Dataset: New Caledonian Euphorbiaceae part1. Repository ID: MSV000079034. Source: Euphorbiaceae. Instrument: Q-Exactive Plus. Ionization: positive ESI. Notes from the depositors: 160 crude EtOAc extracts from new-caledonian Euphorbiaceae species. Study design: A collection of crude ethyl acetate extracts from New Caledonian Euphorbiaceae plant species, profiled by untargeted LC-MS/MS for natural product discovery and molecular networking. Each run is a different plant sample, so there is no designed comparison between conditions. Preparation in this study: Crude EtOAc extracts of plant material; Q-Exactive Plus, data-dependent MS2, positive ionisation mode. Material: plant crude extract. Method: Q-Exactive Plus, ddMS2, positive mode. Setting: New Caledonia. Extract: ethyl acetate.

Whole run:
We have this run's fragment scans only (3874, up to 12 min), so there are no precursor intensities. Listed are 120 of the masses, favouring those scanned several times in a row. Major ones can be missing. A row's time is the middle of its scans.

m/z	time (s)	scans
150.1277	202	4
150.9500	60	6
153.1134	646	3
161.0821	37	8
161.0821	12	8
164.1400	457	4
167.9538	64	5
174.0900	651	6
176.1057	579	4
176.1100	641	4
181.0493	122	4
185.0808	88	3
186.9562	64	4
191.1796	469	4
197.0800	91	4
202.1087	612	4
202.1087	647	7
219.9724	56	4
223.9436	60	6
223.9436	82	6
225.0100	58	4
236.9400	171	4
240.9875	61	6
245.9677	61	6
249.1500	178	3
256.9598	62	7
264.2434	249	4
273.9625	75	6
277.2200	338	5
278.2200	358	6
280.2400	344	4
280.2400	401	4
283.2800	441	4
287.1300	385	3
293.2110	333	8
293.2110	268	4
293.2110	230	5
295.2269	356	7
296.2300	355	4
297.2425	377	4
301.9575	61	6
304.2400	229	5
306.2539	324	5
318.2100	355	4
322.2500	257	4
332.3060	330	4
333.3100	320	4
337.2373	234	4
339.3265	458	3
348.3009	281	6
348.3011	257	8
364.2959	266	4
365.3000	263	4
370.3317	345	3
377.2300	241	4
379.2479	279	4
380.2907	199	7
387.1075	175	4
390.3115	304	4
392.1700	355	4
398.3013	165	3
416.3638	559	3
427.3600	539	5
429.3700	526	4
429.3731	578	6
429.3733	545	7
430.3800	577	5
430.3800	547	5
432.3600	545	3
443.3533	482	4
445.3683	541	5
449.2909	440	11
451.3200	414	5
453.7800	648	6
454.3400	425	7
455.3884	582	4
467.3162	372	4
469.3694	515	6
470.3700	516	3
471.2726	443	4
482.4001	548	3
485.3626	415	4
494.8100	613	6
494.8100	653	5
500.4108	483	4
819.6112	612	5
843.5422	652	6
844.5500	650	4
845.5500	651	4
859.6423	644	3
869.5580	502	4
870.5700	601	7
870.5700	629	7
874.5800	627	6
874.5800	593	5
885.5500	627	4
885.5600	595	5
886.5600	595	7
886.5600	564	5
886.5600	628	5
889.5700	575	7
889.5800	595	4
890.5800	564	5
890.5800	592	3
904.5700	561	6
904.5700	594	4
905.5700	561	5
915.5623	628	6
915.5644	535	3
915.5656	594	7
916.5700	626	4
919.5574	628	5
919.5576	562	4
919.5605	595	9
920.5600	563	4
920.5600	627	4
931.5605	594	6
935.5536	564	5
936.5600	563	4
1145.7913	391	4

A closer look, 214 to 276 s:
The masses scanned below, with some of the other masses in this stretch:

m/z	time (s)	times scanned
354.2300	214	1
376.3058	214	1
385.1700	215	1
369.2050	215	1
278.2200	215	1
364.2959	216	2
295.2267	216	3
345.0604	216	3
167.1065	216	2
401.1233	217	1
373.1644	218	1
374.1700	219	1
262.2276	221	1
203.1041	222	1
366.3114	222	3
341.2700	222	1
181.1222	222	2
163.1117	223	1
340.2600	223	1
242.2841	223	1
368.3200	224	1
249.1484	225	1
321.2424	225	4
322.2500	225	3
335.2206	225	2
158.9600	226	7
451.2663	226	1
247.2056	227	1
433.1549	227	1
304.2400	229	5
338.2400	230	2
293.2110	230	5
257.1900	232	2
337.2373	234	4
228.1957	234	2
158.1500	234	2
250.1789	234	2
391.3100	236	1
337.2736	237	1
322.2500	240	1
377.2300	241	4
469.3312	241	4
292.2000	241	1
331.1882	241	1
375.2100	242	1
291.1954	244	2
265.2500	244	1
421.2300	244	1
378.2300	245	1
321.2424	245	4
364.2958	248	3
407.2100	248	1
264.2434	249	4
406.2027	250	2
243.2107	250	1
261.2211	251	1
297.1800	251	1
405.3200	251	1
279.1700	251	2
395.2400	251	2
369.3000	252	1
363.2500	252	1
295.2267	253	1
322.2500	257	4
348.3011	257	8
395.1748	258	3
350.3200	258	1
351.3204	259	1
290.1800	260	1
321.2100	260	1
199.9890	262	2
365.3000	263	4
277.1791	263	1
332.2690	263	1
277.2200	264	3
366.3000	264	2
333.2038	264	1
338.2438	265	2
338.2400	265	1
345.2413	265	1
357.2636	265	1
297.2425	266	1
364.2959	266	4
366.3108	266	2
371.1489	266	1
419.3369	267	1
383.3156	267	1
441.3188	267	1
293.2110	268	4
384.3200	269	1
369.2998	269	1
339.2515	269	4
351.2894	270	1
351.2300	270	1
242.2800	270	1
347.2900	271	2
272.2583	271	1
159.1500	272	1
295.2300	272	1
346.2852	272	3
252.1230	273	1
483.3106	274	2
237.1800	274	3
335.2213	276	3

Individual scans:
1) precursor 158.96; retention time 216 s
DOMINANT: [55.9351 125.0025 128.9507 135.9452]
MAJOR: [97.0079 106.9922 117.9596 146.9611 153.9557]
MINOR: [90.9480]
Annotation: Likely inorganic or metal-containing ion. Estimated probability 0.80.

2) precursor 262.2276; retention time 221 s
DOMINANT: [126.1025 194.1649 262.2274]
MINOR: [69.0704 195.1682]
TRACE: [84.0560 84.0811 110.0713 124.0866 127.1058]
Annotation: By mass alone: 126.1025 C6H12N3+, 69.0704 C5H9+. No formula scored well. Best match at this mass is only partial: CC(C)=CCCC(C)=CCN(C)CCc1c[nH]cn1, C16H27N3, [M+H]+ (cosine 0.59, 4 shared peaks).

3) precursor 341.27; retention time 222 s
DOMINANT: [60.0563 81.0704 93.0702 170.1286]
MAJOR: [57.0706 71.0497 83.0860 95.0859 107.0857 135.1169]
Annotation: By mass alone: 107.0857 C8H11+, 95.0859 C7H11+, 93.0702 C7H9+, 83.0860 C6H11+, 81.0704 C6H9+, 71.0497 C4H7O+. No formula scored well. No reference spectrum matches.

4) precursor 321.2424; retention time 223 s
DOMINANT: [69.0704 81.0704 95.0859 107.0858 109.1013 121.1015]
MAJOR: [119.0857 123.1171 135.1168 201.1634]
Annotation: Level 3: C20H32O3 | [M+H]+ | 5-(1,2,4a,5-tetramethyl-7-oxo-3,4,8,8a-tetrahydro-2H-naphthalen-1-yl)-3-methylpentanoic acid or isomer | CC1=CC(=O)CC2C1(C)CCC(C)C2(C)CCC(C)CC(=O)O The isomer Grindelic acid (CC1=CCC2C(C)(C)CCCC2(C)C12CCC(C)(CC(=O)O)O2) fits about as well.
Fragment ions: m/z 69.0704 C5H9+; m/z 81.0704 C6H9+; m/z 95.0859 C7H11+; m/z 107.0858 C8H11+; m/z 109.1013 C8H13+; m/z 119.0857 C9H11+; m/z 123.1171 C9H15+ (loss of C11H18O3)

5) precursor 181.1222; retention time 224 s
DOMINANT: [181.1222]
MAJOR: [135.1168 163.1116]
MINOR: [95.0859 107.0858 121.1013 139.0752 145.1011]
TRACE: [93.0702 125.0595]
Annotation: [M+H]+, C11H16O2, C1CCC(C)(C)C2=CC(=O)OC12C, Dihydroactinidiolide [level 2] Isomers are not excluded.
Fragment ions: m/z 93.0702 C7H9+ (loss of C4H8O2); m/z 95.0859 C7H11+ (loss of C4H6O2); m/z 107.0858 C8H11+ (loss of C3H6O2); m/z 125.0595 C7H9O2+ (loss of C4H8); m/z 139.0752 C8H11O2+ (loss of C3H6); m/z 145.1011 C11H13+ (loss of 2 H2O); m/z 163.1116 C11H15O+ (loss of H2O); m/z 181.1222 C11H17O2+ precursor

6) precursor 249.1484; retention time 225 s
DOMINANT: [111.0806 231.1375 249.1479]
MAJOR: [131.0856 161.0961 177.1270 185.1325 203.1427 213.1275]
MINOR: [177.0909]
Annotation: Formula C15H20O3, ion [M+H]+. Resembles Rupestonic acid (C=C(C(=O)O)C1CCC(C)C2CC(=O)C(C)=C2C1) but not peak for peak; possibly an isomer. The isomer parthenolide (C=C1C(=O)OC2C1CCC(C)=CCCC1(C)OC21) fits about as well.
Fragment ions: m/z 111.0806 C7H11O+ (loss of C8H10O2); m/z 131.0856 C10H11+ (loss of C5H10O3); m/z 161.0961 C11H13O+ (loss of C4H8O2); m/z 177.1270 C12H17O+ (loss of C3H4O2); m/z 185.1325 C14H17+ (loss of CH2O2 + H2O); m/z 203.1427 C14H19O+ (loss of CH2O2); m/z 213.1275 C15H17O+ (loss of 2 H2O); m/z 231.1375 C15H19O2+ (loss of H2O); m/z 249.1479 C15H21O3+ precursor

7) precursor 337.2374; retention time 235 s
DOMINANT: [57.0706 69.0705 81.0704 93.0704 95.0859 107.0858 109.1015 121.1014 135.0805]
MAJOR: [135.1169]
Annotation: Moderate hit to 14-hydroxy-14-(hydroxymethyl)-5,9-dimethyltetracyclo[11.2.1.0,.0,]hexadecane-5-carboxylic acid, CC1(C(=O)O)CCCC2(C)C3CCC4CC3(CCC12)CC4(O)CO; C20H32O4 as [M+H]+. The formula is firmer than the structure.
Fragment ions: m/z 57.0706 C4H9+; m/z 69.0705 C5H9+; m/z 81.0704 C6H9+; m/z 93.0704 C7H9+; m/z 95.0859 C7H11+; m/z 107.0858 C8H11+; m/z 109.1015 C8H13+; m/z 135.0805 C9H11O+

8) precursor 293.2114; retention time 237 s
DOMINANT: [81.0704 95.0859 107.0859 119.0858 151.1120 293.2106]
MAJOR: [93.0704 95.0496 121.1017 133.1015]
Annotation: [M+H-H2O]+ of FA 18:3;O2, C18H30O4; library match, given at the level the spectrum supports.
Fragment ions: m/z 81.0704 C6H9+; m/z 93.0704 C7H9+; m/z 95.0496 C6H7O+ (loss of C12H22O2); m/z 95.0859 C7H11+ (loss of C11H18O3); m/z 107.0859 C8H11+ (loss of C10H18O3); m/z 119.0858 C9H11+ (loss of C9H18O3); m/z 151.1120 C10H15O+ (loss of C8H14O2); m/z 293.2106 C18H29O3+ precursor

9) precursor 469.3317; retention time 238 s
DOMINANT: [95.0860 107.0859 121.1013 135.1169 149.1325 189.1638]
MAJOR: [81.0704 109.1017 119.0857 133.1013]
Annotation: C30H44O4, [M+H]+: CC1(C(=O)O)CCC2(C)CCC3(C)C(=C2C1)CC(=O)C1C2(C)CCC(=O)C(C)(C)C2CCC13C or an isomer (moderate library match).
Fragment ions: m/z 81.0704 C6H9+; m/z 95.0860 C7H11+; m/z 107.0859 C8H11+; m/z 109.1017 C8H13+; m/z 119.0857 C9H11+; m/z 149.1325 C11H17+; m/z 189.1638 C14H21+

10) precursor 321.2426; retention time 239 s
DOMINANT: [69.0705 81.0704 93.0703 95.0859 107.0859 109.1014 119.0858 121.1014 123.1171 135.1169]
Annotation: C20H32O3, [M+H]+: 5-(1,2,4a,5-tetramethyl-7-oxo-3,4,8,8a-tetrahydro-2H-naphthalen-1-yl)-3-methylpentanoic acid or an isomer (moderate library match). CC1=CC(=O)CC2C1(C)CCC(C)C2(C)CCC(C)CC(=O)O The spectrum does not separate it from Grindelic acid (CC1=CCC2C(C)(C)CCCC2(C)C12CCC(C)(CC(=O)O)O2).
Fragment ions: m/z 69.0705 C5H9+; m/z 81.0704 C6H9+; m/z 93.0703 C7H9+; m/z 95.0859 C7H11+; m/z 107.0859 C8H11+; m/z 109.1014 C8H13+; m/z 119.0858 C9H11+; m/z 123.1171 C9H15+ (loss of C11H18O3)

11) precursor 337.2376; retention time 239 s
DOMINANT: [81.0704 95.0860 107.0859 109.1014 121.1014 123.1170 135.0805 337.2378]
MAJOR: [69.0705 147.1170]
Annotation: [M+H]+ of C20H32O4. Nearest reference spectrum 14-hydroxy-14-(hydroxymethyl)-5,9-dimethyltetracyclo[11.2.1.0,.0,]hexadecane-5-carboxylic acid, C1CC2C(C)(C(=O)O)CCCC2(C)C2CCC3CC12CC3(O)CO; the fit is partial, so an isomer is as likely.
Fragment ions: m/z 69.0705 C5H9+; m/z 81.0704 C6H9+; m/z 95.0860 C7H11+; m/z 107.0859 C8H11+; m/z 109.1014 C8H13+; m/z 123.1170 C9H15+; m/z 135.0805 C9H11O+; m/z 147.1170 C11H15+ (loss of C9H18O4); m/z 337.2378 C20H33O4+ precursor

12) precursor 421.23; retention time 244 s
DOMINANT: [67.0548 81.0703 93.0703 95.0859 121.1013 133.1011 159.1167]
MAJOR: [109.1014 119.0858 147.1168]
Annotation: By mass alone: 159.1167 C12H15+, 147.1168 C11H15+, 119.0858 C9H11+, 109.1014 C8H13+, 95.0859 C7H11+, 93.0703 C7H9+, 81.0703 C6H9+, 67.0548 C5H7+. No formula scored well. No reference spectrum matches.

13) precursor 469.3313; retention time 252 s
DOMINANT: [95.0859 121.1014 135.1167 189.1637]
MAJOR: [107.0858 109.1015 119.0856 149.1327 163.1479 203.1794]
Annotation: C30H44O4, [M+H]+: C1CC2C(C)(C)C(=O)CCC2(C)C2C(=O)CC3=C4CC(C)(C(=O)O)CCC4(C)CCC3(C)C12C or an isomer (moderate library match).
Fragment ions: m/z 95.0859 C7H11+; m/z 107.0858 C8H11+; m/z 109.1015 C8H13+; m/z 119.0856 C9H11+; m/z 149.1327 C11H17+; m/z 163.1479 C12H19+; m/z 189.1637 C14H21+

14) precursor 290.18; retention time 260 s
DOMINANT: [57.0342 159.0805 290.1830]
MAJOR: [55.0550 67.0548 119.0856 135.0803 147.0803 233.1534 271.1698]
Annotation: By mass alone: 67.0548 C5H7+. No formula scored well. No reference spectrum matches.

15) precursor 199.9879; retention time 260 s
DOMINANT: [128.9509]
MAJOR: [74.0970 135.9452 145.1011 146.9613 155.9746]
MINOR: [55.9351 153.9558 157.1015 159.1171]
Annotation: Probably not a sample metabolite as such: iron adduct ion, FeC5H8N2O3+. Estimated probability 0.96.

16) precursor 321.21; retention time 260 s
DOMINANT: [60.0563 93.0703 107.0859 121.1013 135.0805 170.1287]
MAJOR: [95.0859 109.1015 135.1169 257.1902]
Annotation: By mass alone: 109.1015 C8H13+, 107.0859 C8H11+, 95.0859 C7H11+, 93.0703 C7H9+. No formula scored well. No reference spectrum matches.

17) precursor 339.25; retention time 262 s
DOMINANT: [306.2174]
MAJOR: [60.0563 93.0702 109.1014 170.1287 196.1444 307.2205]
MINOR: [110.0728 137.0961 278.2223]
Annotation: By mass alone: 170.1287 C8H16N3O+, 137.0961 C9H13O+, 109.1014 C8H13+, 93.0702 C7H9+. No formula scored well. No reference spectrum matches.

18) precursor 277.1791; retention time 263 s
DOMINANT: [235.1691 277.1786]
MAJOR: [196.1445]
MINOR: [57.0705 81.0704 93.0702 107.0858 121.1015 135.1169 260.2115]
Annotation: By mass alone: 107.0858 C8H11+, 93.0702 C7H9+, 81.0704 C6H9+, 57.0705 C4H9+. No formula scored well. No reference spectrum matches.

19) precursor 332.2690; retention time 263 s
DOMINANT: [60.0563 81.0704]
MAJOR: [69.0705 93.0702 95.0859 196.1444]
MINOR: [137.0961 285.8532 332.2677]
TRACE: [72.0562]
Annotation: By mass alone: 137.0961 C9H13O+, 95.0859 C7H11+, 93.0702 C7H9+, 81.0704 C6H9+, 69.0705 C5H9+. No formula scored well. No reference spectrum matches.

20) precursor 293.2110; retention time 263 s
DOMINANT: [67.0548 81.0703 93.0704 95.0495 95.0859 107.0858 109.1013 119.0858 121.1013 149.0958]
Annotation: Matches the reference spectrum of FA 18:3;O2: C18H30O4, ion [M+H-H2O]+.
Fragment ions: m/z 67.0548 C5H7+; m/z 81.0703 C6H9+; m/z 93.0704 C7H9+; m/z 95.0495 C6H7O+ (loss of C12H22O2); m/z 95.0859 C7H11+ (loss of C11H18O3); m/z 107.0858 C8H11+ (loss of C10H18O3); m/z 109.1013 C8H13+ (loss of C10H16O3); m/z 119.0858 C9H11+ (loss of C9H18O3); m/z 149.0958 C10H13O+ (loss of C8H16O2)

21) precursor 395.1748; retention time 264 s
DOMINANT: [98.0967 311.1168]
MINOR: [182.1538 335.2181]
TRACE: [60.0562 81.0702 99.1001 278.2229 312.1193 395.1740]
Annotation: By mass alone: 98.0967 C6H12N+. No formula scored well. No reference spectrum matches.

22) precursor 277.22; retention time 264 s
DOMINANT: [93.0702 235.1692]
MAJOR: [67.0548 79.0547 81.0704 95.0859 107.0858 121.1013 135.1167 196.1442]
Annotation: By mass alone: 67.0548 C5H7+. No formula scored well. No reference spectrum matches.

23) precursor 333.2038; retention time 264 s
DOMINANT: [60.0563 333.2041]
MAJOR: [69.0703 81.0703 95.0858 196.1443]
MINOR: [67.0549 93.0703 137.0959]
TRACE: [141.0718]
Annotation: By mass alone: 137.0959 C9H13O+, 95.0858 C7H11+, 93.0703 C7H9+, 81.0703 C6H9+, 69.0703 C5H9+, 67.0549 C5H7+. No formula scored well. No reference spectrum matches.

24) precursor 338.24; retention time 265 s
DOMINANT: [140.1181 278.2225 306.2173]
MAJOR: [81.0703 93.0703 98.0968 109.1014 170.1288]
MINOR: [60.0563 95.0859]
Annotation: By mass alone: 170.1288 C8H16N3O+, 140.1181 C7H14N3+, 109.1014 C8H13+, 98.0968 C6H12N+, 95.0859 C7H11+, 93.0703 C7H9+, 81.0703 C6H9+. No formula scored well. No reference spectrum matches.

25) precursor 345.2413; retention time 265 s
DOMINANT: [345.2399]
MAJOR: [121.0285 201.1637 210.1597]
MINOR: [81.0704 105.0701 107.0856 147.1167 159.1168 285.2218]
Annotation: By mass alone: 159.1168 C12H15+, 147.1167 C11H15+, 107.0856 C8H11+, 105.0701 C8H9+, 81.0704 C6H9+. No formula scored well. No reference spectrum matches.

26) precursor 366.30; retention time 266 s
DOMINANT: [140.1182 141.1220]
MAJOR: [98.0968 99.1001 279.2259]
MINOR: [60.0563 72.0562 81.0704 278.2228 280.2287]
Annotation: By mass alone: 140.1182 C7H14N3+, 98.0968 C6H12N+, 81.0704 C6H9+. No formula scored well. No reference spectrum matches.

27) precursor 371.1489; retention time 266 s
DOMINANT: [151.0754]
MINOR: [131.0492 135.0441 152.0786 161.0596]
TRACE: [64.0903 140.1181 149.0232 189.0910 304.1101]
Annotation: C21H22O6, seen as [M+H]+. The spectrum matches 4-(1,3-benzodioxol-5-ylmethyl)-3-[(3,4-dimethoxyphenyl)methyl]oxolan-2-one, COc1ccc(CC2C(=O)OCC2Cc2ccc3c(c2)OCO3)cc1OC (MSI level 2).
Fragment ions: m/z 131.0492 C9H7O+; m/z 135.0441 C8H7O2+ methylenedioxybenzyl or methoxybenzoyl; m/z 149.0232 C8H5O3+; m/z 151.0754 C9H11O2+ (*Cc1ccc(OC)c(OC)c1); m/z 161.0596 C10H9O2+; m/z 189.0910 C12H13O2+ (loss of C9H10O4)

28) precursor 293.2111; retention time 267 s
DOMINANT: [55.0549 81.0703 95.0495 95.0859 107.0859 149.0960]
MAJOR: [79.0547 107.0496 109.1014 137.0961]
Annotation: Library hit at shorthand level: FA 18:3;O2 | C18H30O4 | [M+H-H2O]+.
Fragment ions: m/z 55.0549 C4H7+; m/z 79.0547 C6H7+; m/z 81.0703 C6H9+; m/z 95.0495 C6H7O+ (loss of C12H22O2); m/z 95.0859 C7H11+ (loss of C11H18O3); m/z 107.0496 C7H7O+ (loss of C11H22O2); m/z 107.0859 C8H11+ (loss of C10H18O3); m/z 109.1014 C8H13+ (loss of C10H16O3); m/z 137.0961 C9H13O+ (loss of C9H16O2); m/z 149.0960 C10H13O+ (loss of C8H16O2)

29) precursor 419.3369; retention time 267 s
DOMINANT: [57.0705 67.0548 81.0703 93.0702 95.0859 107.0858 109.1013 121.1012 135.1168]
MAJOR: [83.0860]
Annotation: By mass alone: 109.1013 C8H13+, 107.0858 C8H11+, 95.0859 C7H11+, 93.0702 C7H9+, 83.0860 C6H11+, 81.0703 C6H9+, 67.0548 C5H7+. No formula scored well. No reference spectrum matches.

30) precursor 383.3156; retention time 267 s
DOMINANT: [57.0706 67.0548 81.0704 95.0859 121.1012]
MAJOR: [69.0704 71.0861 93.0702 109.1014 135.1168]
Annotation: By mass alone: 109.1014 C8H13+, 95.0859 C7H11+, 93.0702 C7H9+, 81.0704 C6H9+, 71.0861 C5H11+, 69.0704 C5H9+, 67.0548 C5H7+. No formula scored well. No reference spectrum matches.

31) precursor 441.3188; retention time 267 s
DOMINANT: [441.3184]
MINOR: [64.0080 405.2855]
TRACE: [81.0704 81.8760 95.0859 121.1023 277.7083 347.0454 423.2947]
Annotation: By mass alone: 95.0859 C7H11+, 81.0704 C6H9+. No formula scored well. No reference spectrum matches.

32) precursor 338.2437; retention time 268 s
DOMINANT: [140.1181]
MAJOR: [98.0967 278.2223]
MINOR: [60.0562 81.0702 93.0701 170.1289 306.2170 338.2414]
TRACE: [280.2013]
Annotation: By mass alone: 170.1289 C8H16N3O+, 140.1181 C7H14N3+, 98.0967 C6H12N+, 93.0701 C7H9+, 81.0702 C6H9+. No formula scored well. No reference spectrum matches.

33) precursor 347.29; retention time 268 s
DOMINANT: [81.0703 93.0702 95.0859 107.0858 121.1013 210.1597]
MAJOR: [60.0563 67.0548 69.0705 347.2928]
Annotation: Ion formula probably C21H36N3O+. What was isolated is the M+1 isotope of that ion. Estimated probability 0.54.

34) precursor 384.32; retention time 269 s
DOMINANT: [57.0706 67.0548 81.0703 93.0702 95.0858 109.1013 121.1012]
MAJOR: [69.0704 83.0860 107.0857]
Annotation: Ion formula probably C23H43O4+. What was isolated is the M+1 isotope of that ion. Estimated probability 0.71.

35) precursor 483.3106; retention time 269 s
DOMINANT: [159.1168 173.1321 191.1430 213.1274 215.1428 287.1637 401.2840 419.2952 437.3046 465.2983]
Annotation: By mass alone: 173.1321 C13H17+, 159.1168 C12H15+. No formula scored well. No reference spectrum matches.

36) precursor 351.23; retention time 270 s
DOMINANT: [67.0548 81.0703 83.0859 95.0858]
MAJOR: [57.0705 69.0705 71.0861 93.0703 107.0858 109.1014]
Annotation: By mass alone: 109.1014 C8H13+, 107.0858 C8H11+, 95.0858 C7H11+, 93.0703 C7H9+, 83.0859 C6H11+, 81.0703 C6H9+, 71.0861 C5H11+, 69.0705 C5H9+, 67.0548 C5H7+. No formula scored well. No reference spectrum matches.

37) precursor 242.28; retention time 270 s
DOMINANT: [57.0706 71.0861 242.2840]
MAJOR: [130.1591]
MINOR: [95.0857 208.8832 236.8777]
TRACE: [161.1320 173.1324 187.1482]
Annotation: No formula scored well. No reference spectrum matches.

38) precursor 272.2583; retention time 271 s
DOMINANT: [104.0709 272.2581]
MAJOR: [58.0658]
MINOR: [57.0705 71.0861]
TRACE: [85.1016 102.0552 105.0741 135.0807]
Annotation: By mass alone: 104.0709 C4H10NO2+, 85.1016 C6H13+, 71.0861 C5H11+. No formula scored well. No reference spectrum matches.

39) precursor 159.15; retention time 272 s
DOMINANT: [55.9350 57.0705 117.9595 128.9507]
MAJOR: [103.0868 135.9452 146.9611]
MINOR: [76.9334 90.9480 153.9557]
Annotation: By mass alone: 103.0868 C4H11N2O+, 57.0705 C4H9+. No formula scored well. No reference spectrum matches.

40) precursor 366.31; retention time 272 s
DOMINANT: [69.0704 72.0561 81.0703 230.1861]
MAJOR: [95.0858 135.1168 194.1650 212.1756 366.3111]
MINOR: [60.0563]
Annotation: By mass alone: 95.0858 C7H11+, 81.0703 C6H9+, 72.0561 C2H6N3+, 69.0704 C5H9+. No formula scored well. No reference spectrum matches.

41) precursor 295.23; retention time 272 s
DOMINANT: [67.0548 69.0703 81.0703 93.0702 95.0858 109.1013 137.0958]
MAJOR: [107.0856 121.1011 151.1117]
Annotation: By mass alone: 95.0858 C7H11+, 93.0702 C7H9+, 81.0703 C6H9+, 69.0703 C5H9+, 67.0548 C5H7+. No formula scored well. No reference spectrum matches.

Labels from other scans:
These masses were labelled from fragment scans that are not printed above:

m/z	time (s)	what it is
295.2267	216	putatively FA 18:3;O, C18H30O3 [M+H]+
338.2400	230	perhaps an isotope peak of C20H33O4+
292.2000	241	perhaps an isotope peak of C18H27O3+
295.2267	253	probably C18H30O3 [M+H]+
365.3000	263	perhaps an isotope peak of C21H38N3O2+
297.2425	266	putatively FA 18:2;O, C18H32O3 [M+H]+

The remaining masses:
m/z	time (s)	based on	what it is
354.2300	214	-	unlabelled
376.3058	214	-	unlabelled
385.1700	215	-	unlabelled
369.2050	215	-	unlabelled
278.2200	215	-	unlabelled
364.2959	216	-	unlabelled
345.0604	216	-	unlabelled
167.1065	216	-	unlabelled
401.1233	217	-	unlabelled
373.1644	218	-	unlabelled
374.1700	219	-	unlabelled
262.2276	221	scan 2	unlabelled
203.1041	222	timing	probably [M+Na]+ of the molecule that gives 181.1222 (putatively Dihydroactinidiolide)
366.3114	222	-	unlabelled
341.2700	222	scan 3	unlabelled
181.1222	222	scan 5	putatively Dihydroactinidiolide, C11H16O2 [M+H]+
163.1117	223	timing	probably [M+H-H2O]+ of the molecule that gives 181.1222 (putatively Dihydroactinidiolide)
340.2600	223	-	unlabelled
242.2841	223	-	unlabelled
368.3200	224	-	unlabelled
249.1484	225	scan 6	tentatively Rupestonic acid or an isomer, C15H20O3 [M+H]+
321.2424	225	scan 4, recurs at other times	tentatively 5-(1,2,4a,5-tetramethyl-7-oxo-3,4,8,8a-tetrahydro-2H-naphthalen-1-yl)-3-methylpentanoic acid or an isomer, C20H32O3 [M+H]+ (perhaps background, or a peak's tail)
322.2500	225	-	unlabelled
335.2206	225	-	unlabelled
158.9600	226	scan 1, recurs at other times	probably an inorganic or metal-containing ion (perhaps background, or a peak's tail)
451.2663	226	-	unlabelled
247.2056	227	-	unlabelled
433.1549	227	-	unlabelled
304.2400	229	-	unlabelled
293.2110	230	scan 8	putatively FA 18:3;O2, C18H30O4 [M+H-H2O]+
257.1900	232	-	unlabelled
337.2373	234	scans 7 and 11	tentatively 14-hydroxy-14-(hydroxymethyl)-5,9-dimethyltetracyclo[11.2.1.0,.0,]hexadecane-5-carboxylic acid or an isomer, C20H32O4 [M+H]+
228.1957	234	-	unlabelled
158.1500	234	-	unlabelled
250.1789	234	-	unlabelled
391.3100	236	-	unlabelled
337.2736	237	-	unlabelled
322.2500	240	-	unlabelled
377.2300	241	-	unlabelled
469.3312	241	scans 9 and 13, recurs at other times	tentatively CC1(C(=O)O)CCC2(C)CCC3(C)C(=C2C1)CC(=O)C1C2(C)CCC(=O)C(C)(C)C2CCC13C or an isomer, C30H44O4 [M+H]+ (perhaps background, or a peak's tail)
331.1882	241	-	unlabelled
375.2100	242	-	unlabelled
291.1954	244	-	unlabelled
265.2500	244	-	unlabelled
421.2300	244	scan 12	unlabelled
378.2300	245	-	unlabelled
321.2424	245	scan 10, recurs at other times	tentatively 5-(1,2,4a,5-tetramethyl-7-oxo-3,4,8,8a-tetrahydro-2H-naphthalen-1-yl)-3-methylpentanoic acid or an isomer, C20H32O3 [M+H]+ (perhaps background, or a peak's tail)
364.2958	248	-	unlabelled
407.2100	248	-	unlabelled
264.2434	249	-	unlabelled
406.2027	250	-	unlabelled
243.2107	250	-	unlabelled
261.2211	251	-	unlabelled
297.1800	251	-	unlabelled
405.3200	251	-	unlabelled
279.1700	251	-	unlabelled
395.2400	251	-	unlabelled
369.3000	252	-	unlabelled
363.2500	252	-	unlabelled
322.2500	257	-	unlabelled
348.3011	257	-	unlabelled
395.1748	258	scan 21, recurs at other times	unlabelled (perhaps background, or a peak's tail)
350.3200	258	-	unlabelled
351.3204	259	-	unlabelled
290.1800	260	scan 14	unlabelled
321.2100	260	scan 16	unlabelled
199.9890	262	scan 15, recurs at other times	probably an iron adduct ion (perhaps background, or a peak's tail)
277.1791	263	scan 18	unlabelled
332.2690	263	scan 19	unlabelled
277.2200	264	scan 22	unlabelled
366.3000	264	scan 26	unlabelled
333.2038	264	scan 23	unlabelled
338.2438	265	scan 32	unlabelled
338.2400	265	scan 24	unlabelled
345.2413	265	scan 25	unlabelled
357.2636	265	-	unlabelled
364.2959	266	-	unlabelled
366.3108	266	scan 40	unlabelled
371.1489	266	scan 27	putatively 4-(1,3-benzodioxol-5-ylmethyl)-3-[(3,4-dimethoxyphenyl)methyl]oxolan-2-one, C21H22O6 [M+H]+
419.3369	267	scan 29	unlabelled
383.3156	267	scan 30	unlabelled
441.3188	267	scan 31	unlabelled
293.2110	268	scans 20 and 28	putatively FA 18:3;O2, C18H30O4 [M+H-H2O]+
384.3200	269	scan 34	perhaps an isotope peak of C23H43O4+
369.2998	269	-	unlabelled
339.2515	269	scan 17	unlabelled
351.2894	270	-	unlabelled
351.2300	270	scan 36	unlabelled
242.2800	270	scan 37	unlabelled
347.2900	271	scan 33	perhaps an isotope peak of C21H36N3O+
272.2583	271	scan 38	unlabelled
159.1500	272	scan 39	unlabelled
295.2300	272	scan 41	unlabelled
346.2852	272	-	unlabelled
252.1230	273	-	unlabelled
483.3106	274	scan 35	unlabelled
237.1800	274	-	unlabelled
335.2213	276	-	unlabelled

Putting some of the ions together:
- At 222 s, 3 masses probably come from one molecule, putatively Dihydroactinidiolide (C11H16O2): 181.1222 [M+H]+, 203.1041 [M+Na]+ and 163.1117 [M+H-H2O]+.